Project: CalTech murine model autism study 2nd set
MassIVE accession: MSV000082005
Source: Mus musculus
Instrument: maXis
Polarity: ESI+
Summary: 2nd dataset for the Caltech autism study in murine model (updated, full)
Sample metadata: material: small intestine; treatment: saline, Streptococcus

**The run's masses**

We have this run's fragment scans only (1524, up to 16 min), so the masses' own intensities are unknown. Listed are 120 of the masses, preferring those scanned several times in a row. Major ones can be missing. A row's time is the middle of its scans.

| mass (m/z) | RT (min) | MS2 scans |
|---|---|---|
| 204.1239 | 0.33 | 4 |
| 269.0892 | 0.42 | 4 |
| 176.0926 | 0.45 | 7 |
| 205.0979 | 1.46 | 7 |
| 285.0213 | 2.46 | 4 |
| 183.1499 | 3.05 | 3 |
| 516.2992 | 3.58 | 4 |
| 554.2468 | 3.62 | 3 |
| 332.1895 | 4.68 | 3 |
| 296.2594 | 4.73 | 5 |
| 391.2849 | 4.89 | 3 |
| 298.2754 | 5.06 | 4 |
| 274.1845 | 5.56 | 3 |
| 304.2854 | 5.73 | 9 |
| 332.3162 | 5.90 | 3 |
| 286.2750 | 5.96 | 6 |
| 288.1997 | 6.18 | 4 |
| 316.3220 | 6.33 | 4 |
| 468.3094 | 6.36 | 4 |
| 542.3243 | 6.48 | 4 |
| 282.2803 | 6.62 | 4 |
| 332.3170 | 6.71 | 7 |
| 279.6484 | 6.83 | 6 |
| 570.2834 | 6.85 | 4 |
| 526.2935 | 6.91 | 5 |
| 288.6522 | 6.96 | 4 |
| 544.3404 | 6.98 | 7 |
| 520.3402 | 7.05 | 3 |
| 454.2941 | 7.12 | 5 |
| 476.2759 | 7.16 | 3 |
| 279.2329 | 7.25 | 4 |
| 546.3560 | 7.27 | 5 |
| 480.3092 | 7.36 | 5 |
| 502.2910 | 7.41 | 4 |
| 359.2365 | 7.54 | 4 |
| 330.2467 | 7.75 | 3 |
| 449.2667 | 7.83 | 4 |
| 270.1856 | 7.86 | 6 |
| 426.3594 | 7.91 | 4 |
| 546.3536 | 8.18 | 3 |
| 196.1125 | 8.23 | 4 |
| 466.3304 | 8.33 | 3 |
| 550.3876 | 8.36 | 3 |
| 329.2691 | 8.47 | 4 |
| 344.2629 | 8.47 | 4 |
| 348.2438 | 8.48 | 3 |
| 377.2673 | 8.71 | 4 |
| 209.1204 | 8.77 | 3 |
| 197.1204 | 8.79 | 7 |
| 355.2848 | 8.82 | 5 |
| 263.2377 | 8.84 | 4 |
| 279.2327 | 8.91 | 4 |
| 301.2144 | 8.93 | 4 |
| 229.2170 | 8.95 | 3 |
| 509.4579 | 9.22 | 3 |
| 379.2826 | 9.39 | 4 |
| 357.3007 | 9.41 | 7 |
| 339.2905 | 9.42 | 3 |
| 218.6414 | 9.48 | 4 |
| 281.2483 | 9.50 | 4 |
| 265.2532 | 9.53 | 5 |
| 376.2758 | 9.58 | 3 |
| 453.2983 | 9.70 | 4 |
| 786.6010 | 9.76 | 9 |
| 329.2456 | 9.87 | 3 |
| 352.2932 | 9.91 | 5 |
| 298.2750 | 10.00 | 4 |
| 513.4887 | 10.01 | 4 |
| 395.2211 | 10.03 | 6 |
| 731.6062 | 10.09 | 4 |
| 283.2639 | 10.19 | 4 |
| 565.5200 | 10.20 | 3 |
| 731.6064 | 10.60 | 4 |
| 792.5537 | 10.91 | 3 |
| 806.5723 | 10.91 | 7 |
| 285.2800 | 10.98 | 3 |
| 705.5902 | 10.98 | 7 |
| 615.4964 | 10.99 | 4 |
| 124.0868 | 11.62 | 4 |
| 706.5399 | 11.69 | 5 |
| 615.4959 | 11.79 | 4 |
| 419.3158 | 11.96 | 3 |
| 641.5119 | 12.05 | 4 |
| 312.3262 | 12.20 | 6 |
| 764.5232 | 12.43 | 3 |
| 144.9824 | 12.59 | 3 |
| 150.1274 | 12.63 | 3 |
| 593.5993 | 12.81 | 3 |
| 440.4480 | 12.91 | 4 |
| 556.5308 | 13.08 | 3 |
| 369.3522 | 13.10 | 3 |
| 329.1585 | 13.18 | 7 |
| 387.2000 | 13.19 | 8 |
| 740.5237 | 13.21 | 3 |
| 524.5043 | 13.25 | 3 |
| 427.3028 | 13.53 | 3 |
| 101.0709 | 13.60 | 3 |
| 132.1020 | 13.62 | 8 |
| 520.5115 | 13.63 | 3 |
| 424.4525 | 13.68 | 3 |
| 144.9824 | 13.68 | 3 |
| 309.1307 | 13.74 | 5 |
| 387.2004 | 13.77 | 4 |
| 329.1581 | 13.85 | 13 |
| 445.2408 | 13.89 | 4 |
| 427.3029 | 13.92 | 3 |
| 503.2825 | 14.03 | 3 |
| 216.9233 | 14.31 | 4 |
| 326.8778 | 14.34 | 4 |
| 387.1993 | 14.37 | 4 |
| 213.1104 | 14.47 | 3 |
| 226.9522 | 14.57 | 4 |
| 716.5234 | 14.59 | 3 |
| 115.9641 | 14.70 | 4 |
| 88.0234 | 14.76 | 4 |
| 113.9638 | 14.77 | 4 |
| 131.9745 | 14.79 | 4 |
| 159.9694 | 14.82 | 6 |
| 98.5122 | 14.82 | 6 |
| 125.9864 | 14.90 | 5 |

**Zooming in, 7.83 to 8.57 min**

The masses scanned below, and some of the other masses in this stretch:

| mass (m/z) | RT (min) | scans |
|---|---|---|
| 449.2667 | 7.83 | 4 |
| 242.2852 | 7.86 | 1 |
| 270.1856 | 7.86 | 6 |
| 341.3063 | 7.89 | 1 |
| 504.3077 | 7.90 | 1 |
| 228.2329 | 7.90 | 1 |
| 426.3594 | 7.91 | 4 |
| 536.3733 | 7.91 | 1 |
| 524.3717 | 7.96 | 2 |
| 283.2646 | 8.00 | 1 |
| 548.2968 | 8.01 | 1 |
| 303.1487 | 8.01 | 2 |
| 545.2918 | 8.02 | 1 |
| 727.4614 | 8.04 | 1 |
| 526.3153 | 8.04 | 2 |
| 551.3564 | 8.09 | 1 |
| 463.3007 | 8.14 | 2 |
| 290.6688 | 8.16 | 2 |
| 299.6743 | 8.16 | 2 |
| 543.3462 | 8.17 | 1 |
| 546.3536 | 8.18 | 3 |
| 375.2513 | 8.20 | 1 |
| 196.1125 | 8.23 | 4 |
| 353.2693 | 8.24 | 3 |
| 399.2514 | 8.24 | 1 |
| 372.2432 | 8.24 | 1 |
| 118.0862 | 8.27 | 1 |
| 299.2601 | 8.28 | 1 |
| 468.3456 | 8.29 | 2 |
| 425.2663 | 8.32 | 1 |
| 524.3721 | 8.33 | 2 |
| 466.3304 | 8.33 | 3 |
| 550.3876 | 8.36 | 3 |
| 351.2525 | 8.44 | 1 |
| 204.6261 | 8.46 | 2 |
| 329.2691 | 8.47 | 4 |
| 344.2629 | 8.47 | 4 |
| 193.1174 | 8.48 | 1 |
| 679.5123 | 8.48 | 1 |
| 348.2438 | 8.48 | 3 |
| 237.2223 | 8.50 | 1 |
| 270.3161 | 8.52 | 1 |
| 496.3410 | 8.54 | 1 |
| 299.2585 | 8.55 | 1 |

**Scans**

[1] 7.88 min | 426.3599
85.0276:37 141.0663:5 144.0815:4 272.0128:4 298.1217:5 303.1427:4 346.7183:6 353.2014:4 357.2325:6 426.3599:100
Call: Composition C25H48NO4+; not identified further. A better scan would help confirm this.

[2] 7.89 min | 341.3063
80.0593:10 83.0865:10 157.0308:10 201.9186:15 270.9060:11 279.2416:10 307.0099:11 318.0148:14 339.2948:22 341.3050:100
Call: By mass alone: 83.0865 C6H11+. Formula: undetermined. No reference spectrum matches.

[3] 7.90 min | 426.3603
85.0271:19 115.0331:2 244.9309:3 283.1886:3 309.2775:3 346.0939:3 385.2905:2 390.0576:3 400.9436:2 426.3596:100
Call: Composition C25H48NO4+; not identified further. A better scan would help confirm this.

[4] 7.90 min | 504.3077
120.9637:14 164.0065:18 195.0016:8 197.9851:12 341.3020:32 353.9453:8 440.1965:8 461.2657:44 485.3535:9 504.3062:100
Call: Tentatively the lipid LPE 18:0 (C23H48NO7P, [M+Na]+).

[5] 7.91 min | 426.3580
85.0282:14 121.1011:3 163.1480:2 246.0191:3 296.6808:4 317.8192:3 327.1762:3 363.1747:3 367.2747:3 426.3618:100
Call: By mass alone: 163.1480 C12H19+, 121.1011 C9H13+, 85.0282 C4H5O2+. Formula: undetermined. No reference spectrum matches.

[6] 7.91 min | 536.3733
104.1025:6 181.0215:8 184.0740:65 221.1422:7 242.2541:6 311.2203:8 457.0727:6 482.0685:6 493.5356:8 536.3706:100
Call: Tentatively the lipid LPC 19:1 (C27H54NO7P, [M+H]+). Estimated probability 0.58.

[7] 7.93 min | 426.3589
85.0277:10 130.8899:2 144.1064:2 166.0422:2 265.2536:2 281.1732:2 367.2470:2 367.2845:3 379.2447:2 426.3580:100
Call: Losses from the precursor: C3H9N to 367.2845. Ion formula probably C25H48NO4+. A better scan would help confirm this.

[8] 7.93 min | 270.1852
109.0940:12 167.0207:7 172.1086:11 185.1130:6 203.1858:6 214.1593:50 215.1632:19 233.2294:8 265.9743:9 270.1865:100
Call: Likely formula C18H23NO ([M+H]+, ion C18H24NO+).

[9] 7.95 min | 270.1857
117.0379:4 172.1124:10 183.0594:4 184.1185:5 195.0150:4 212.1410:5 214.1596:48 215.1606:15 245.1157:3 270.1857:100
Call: Composition C18H24NO+; not identified further. Estimated probability 0.97.

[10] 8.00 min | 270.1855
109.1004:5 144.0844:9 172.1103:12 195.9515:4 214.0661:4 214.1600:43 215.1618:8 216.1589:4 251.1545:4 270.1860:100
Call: Composition C18H24NO+; not identified further. A better scan would help confirm this. Estimated probability 0.95.

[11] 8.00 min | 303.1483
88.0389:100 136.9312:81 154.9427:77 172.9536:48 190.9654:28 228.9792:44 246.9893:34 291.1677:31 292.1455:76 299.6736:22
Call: By mass alone: 88.0389 C3H6NO2+. Formula: undetermined. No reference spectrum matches.

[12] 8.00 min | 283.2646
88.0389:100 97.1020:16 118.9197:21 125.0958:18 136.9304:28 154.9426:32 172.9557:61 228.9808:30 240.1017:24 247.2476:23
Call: Ion formula probably C18H35O2+. A better scan would help confirm this. Much of the strong signal is not assigned to this ion.

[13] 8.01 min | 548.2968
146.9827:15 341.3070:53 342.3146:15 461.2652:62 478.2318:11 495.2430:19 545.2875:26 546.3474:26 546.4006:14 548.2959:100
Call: Likely the lipid LPS 18:0 (C24H48NO9P, [M+Na]+). Estimated probability 0.83.

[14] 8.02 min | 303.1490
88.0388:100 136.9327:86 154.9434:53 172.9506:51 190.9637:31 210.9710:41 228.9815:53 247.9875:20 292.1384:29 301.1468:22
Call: By mass alone: 88.0388 C3H6NO2+. Formula: undetermined. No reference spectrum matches.

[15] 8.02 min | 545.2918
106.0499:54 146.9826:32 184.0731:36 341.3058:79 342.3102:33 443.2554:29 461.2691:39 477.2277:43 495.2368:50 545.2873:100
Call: Losses from the precursor: C5H8 to 477.2277. By mass alone: 106.0499 C3H8NO3+. Formula: undetermined. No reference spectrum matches.

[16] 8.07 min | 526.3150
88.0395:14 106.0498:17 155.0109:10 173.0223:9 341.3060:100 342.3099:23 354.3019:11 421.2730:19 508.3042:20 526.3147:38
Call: Comes out with scan 13, and together they fit one molecule, C24H48NO9P, as [M+Na]+ there and [M+H]+ here. That would make the ion C24H49NO9P+.

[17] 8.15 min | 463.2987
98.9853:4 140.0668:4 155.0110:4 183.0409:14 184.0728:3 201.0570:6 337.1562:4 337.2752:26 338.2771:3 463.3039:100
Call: Formula: undetermined. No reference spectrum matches.

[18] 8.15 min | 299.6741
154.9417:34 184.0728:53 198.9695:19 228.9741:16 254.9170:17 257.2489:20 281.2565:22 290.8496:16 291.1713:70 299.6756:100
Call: Formula: undetermined. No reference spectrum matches.

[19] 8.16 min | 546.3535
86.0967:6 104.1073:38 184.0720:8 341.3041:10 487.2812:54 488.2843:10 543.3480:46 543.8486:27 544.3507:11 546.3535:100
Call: Losses from the precursor: C3H9N to 487.2812. Likely the lipid LPC 18:0 (C26H54NO7P, [M+Na]+). Estimated probability 0.86.

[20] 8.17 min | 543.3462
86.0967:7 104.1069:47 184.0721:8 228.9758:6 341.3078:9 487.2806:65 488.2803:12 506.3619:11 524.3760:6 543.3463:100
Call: By mass alone: 104.1069 C5H14NO+, 86.0967 C5H12N+. Often a marker: 104.1069 (choline); isomers are possible. Formula: undetermined. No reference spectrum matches.

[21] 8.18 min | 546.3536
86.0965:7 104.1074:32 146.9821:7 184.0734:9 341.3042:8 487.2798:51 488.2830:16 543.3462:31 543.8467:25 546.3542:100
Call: Losses from the precursor: C3H9N to 487.2798. Likely the lipid LPC 18:0 (C26H54NO7P, [M+Na]+). Estimated probability 0.86.

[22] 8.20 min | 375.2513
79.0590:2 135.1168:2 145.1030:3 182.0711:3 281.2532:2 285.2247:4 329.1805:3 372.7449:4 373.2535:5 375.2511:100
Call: Composition C21H36NaO4+; not identified further. This ion alone may not settle the call.

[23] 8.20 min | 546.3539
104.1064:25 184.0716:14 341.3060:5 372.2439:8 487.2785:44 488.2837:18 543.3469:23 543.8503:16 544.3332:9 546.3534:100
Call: Likely the lipid LPC 18:0 (C26H54NO7P, [M+Na]+). Estimated probability 0.82.

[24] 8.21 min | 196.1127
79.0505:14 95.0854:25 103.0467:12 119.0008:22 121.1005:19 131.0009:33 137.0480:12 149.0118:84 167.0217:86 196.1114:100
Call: Ion formula probably C14H14N+. Possibly formed in the source. Much of the strong signal is not assigned to this ion.

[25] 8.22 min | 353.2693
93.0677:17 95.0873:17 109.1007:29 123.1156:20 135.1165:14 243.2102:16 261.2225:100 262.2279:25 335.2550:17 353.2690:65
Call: Likely formula C21H36O4 ([M+H]+, ion C21H37O4+). A better scan would help confirm this. Estimated probability 0.87.

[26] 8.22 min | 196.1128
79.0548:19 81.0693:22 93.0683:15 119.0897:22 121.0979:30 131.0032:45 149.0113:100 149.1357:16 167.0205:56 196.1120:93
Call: Ion formula probably C14H14N+. Possibly formed in the source. Much of the strong signal is not assigned to this ion.

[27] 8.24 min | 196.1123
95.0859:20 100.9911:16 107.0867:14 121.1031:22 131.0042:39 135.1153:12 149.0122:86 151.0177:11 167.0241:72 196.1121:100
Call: Ion formula probably C14H14N+. Possibly formed in the source. Much of the strong signal is not assigned to this ion.

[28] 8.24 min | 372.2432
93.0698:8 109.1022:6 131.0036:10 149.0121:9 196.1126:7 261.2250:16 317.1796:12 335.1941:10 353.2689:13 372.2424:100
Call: By mass alone: 109.1022 C8H13+, 93.0698 C7H9+. Formula: undetermined. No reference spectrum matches.

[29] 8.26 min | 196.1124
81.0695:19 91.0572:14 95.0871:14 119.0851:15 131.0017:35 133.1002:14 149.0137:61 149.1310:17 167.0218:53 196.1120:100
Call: Formula: undetermined. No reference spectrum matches.

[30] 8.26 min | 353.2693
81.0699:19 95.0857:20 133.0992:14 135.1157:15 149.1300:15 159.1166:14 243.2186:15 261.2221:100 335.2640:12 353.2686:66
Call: Likely formula C21H36O4 ([M+H]+, ion C21H37O4+). A better scan would help confirm this. Estimated probability 0.87.

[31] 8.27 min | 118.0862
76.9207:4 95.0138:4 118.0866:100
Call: Composition C5H12NO2+; not identified further. A better scan would help confirm this.

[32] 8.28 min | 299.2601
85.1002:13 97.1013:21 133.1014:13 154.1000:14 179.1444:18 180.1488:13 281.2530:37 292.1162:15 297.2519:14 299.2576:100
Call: Ion formula probably C18H35O3+. A better scan would help confirm this.

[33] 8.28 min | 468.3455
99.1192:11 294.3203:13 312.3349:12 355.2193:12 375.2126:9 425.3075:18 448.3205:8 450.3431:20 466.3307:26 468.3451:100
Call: Composition C23H51NO6P+; not identified further. A better scan would help confirm this.

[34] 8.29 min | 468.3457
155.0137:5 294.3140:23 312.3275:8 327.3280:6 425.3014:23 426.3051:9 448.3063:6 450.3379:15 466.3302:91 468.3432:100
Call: Composition C23H51NO6P+; not identified further. A better scan would help confirm this.

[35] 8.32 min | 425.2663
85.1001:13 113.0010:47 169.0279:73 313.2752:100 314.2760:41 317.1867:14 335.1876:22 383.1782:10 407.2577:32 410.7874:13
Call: Losses from the precursor: H2O to 407.2577. Tentatively CCCCCCCCCCCCCCCC(=O)OCC(O)COP(=O)(O)OC or a related isomer (C20H41O7P, [M+H]+).

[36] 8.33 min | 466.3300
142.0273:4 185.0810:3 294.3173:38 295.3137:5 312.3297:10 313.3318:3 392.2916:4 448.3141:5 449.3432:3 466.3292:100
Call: Likely the lipid LPE O-18:1 (C23H48NO6P, [M+H]+). Estimated probability 0.74.

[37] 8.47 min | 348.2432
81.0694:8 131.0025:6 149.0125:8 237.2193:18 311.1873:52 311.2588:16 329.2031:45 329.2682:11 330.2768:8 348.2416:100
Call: By mass alone: 81.0694 C6H9+. Formula: undetermined. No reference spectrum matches.

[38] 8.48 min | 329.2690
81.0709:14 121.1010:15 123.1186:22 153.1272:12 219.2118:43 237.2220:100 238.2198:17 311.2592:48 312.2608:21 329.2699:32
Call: Losses from the precursor: H2O to 311.2592. Likely the lipid MG 16:1 (C19H36O4, [M+H]+). Estimated probability 0.76.

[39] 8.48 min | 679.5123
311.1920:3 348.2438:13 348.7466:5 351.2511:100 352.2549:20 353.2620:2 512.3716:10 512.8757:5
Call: Comes out with scan 38, and together they fit one molecule, C19H36O4, as [M+H]+ there and [2M+Na]+ here. Likely the lipid MG 16:1 (C19H36O4, [2M+Na]+). This ion alone may not settle the call. Estimated probability 0.73.

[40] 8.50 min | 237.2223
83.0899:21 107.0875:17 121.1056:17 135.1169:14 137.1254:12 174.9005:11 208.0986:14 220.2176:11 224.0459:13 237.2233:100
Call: Ion formula probably C16H29O+.

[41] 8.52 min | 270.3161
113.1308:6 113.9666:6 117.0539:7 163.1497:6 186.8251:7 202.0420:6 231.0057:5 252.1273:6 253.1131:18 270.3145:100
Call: Ion formula probably C18H40N+.

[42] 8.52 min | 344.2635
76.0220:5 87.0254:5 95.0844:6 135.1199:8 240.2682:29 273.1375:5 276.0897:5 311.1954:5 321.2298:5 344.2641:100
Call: Formula: undetermined. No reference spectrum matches.

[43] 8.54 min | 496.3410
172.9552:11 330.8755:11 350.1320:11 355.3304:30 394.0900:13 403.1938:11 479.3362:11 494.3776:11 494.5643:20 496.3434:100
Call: Ion formula probably C24H51NO7P+. A better scan would help confirm this.

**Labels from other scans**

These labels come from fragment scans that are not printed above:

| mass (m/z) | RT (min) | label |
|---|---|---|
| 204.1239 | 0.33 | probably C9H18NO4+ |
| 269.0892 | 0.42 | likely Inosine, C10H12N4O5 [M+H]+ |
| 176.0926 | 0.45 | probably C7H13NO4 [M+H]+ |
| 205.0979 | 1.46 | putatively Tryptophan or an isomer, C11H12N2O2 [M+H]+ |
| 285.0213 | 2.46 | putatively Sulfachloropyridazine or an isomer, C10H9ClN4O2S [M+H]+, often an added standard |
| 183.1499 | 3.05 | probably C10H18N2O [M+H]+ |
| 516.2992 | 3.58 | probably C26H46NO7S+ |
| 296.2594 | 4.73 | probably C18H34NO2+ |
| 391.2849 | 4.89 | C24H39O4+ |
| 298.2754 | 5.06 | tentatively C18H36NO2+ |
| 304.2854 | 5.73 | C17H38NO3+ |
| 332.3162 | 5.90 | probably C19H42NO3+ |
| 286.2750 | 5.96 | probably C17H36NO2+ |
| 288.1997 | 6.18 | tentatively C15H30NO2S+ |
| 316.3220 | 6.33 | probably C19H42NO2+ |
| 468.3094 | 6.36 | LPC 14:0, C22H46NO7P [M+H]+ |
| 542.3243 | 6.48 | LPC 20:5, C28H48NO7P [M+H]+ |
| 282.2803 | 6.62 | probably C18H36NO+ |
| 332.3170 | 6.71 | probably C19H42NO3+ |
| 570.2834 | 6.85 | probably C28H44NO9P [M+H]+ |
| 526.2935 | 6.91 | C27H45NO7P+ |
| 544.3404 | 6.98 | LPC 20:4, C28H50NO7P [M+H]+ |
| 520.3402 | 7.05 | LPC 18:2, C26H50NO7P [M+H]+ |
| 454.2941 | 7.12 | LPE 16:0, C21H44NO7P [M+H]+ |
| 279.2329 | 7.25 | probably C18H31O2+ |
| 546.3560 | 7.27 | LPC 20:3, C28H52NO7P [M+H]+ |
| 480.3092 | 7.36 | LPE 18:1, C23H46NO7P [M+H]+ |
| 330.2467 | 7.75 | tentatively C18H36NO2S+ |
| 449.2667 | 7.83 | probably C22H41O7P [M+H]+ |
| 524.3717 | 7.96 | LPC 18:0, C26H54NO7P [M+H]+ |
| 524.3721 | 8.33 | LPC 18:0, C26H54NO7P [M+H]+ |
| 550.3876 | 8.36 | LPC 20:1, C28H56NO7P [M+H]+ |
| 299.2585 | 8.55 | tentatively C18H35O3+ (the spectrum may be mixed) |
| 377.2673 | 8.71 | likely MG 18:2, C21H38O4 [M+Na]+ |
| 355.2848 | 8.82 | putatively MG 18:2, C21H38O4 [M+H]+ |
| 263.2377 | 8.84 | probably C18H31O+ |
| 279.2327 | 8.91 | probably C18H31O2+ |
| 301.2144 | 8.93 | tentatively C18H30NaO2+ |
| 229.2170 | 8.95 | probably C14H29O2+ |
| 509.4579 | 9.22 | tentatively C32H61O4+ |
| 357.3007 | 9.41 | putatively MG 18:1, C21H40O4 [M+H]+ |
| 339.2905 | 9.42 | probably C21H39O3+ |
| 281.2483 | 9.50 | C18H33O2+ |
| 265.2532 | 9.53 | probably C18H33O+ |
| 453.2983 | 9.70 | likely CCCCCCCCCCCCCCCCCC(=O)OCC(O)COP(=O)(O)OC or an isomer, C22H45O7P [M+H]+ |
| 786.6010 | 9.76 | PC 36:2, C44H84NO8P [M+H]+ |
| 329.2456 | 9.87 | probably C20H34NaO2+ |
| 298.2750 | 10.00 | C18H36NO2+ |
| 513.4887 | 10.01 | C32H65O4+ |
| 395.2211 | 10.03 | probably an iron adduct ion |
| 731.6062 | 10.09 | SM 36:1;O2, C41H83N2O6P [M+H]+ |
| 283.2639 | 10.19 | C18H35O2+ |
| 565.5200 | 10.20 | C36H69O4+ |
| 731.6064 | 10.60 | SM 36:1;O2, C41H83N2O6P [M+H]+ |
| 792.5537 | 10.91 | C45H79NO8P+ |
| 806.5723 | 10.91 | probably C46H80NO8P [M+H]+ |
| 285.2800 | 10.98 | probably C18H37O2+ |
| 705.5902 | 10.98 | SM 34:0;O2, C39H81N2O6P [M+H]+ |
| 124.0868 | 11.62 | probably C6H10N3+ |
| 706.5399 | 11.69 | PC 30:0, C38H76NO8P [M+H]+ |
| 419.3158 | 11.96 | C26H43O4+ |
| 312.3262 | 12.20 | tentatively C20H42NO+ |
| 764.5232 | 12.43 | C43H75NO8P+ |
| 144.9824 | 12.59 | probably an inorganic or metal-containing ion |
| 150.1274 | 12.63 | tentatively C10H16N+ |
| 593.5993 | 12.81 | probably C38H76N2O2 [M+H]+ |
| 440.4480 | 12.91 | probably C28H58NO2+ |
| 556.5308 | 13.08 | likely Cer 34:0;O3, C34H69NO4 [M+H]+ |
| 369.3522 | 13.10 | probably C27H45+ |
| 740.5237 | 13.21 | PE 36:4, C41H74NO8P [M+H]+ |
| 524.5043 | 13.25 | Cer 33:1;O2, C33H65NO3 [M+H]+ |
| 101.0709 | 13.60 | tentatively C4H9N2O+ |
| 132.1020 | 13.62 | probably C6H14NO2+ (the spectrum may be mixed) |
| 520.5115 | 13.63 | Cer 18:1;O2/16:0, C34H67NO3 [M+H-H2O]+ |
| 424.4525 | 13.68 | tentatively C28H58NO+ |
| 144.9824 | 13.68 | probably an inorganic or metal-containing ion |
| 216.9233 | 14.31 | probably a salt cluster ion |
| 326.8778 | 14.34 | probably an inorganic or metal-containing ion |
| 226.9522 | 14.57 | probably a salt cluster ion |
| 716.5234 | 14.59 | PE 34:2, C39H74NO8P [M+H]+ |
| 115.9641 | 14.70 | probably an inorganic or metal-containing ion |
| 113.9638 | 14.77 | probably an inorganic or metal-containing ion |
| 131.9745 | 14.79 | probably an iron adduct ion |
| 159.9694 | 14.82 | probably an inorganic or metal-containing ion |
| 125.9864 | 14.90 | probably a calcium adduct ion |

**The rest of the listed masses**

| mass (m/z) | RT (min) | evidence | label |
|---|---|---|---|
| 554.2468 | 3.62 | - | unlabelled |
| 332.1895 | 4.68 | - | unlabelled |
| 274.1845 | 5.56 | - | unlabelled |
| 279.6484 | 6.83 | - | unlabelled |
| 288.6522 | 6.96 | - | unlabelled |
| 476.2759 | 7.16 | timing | probably [M+Na]+ of the molecule that gives 454.2941 (LPE 16:0) |
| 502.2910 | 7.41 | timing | probably [M+Na]+ of the molecule that gives 480.3092 (LPE 18:1) |
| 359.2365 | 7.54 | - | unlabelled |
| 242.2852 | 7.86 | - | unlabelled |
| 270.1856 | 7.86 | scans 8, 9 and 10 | probably C18H23NO [M+H]+ |
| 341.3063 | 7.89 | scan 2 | unlabelled |
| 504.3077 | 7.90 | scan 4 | tentatively LPE 18:0, C23H48NO7P [M+Na]+ |
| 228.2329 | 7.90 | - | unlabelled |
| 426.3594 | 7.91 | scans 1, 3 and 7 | probably C25H48NO4+ |
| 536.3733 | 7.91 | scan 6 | tentatively LPC 19:1, C27H54NO7P [M+H]+ |
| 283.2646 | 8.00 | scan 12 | tentatively C18H35O2+ (the spectrum may be mixed) |
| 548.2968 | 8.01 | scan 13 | likely LPS 18:0, C24H48NO9P [M+Na]+ |
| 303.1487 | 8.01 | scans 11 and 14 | unlabelled |
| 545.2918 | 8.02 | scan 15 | unlabelled |
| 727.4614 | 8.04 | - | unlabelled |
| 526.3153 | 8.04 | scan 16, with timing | probably [M+H]+ of the molecule that gives 548.2968 (likely LPS 18:0) |
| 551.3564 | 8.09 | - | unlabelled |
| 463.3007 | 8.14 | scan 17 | unlabelled |
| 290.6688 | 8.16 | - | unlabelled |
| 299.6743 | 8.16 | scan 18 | unlabelled |
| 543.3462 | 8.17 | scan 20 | unlabelled |
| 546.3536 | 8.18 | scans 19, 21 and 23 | likely LPC 18:0, C26H54NO7P [M+Na]+ |
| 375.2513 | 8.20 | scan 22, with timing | probably [M+Na]+ of the molecule that gives 353.2693 (C21H36O4) |
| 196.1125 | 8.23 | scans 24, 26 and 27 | tentatively C14H14N+ (the spectrum may be mixed) |
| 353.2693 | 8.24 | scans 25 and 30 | probably C21H36O4 [M+H]+ |
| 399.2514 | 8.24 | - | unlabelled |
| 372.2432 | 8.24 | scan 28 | unlabelled |
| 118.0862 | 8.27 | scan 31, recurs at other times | probably C5H12NO2+ (perhaps background, or a peak's tail) |
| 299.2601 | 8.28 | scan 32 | tentatively C18H35O3+ |
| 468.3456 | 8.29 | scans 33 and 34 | probably C23H51NO6P+ |
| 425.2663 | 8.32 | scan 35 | tentatively CCCCCCCCCCCCCCCC(=O)OCC(O)COP(=O)(O)OC or an isomer, C20H41O7P [M+H]+ |
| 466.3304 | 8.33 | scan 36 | likely LPE O-18:1, C23H48NO6P [M+H]+ |
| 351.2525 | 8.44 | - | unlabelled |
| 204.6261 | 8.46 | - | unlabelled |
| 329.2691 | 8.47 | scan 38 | likely MG 16:1, C19H36O4 [M+H]+ |
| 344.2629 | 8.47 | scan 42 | unlabelled |
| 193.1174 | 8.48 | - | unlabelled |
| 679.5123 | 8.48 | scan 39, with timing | probably [2M+Na]+ of the molecule that gives 329.2691 (likely MG 16:1) |
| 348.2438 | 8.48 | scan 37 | unlabelled |
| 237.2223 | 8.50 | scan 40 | tentatively C16H29O+ |
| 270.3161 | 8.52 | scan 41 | tentatively C18H40N+ |
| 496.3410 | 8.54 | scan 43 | tentatively C24H51NO7P+ |
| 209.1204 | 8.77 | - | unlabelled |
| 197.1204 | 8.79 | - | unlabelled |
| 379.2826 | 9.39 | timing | probably [M+Na]+ of the molecule that gives 357.3007 (putatively MG 18:1) |
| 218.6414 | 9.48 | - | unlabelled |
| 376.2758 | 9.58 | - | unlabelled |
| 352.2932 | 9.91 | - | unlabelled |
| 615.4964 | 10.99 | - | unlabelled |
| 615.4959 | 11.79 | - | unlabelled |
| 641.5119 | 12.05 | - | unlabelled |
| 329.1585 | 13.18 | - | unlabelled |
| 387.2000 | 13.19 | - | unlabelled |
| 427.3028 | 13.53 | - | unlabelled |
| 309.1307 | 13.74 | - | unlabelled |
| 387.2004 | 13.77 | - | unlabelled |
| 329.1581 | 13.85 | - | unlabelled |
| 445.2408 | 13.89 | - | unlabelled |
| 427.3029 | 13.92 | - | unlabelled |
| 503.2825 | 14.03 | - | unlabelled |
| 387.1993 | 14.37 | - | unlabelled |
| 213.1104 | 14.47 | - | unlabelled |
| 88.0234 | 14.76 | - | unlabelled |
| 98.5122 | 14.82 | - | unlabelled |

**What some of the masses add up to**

- At 7.12 min, 2 masses probably come from one molecule, LPE 16:0 (C21H44NO7P): 454.2941 [M+H]+ and 476.2759 [M+Na]+.
- At 7.36 min, 2 masses probably come from one molecule, LPE 18:1 (C23H46NO7P): 480.3092 [M+H]+ and 502.2910 [M+Na]+.
- At 8.01 min, 2 masses probably come from one molecule, likely LPS 18:0 (C24H48NO9P): 548.2968 [M+Na]+ and 526.3153 [M+H]+.
- At 8.24 min, 2 masses probably come from one molecule, C21H36O4: 353.2693 [M+H]+ and 375.2513 [M+Na]+.
- At 8.47 min, 2 masses probably come from one molecule, likely MG 16:1 (C19H36O4): 329.2691 [M+H]+ and 679.5123 [2M+Na]+.
- At 9.41 min, 2 masses probably come from one molecule, putatively MG 18:1 (C21H40O4): 357.3007 [M+H]+ and 379.2826 [M+Na]+.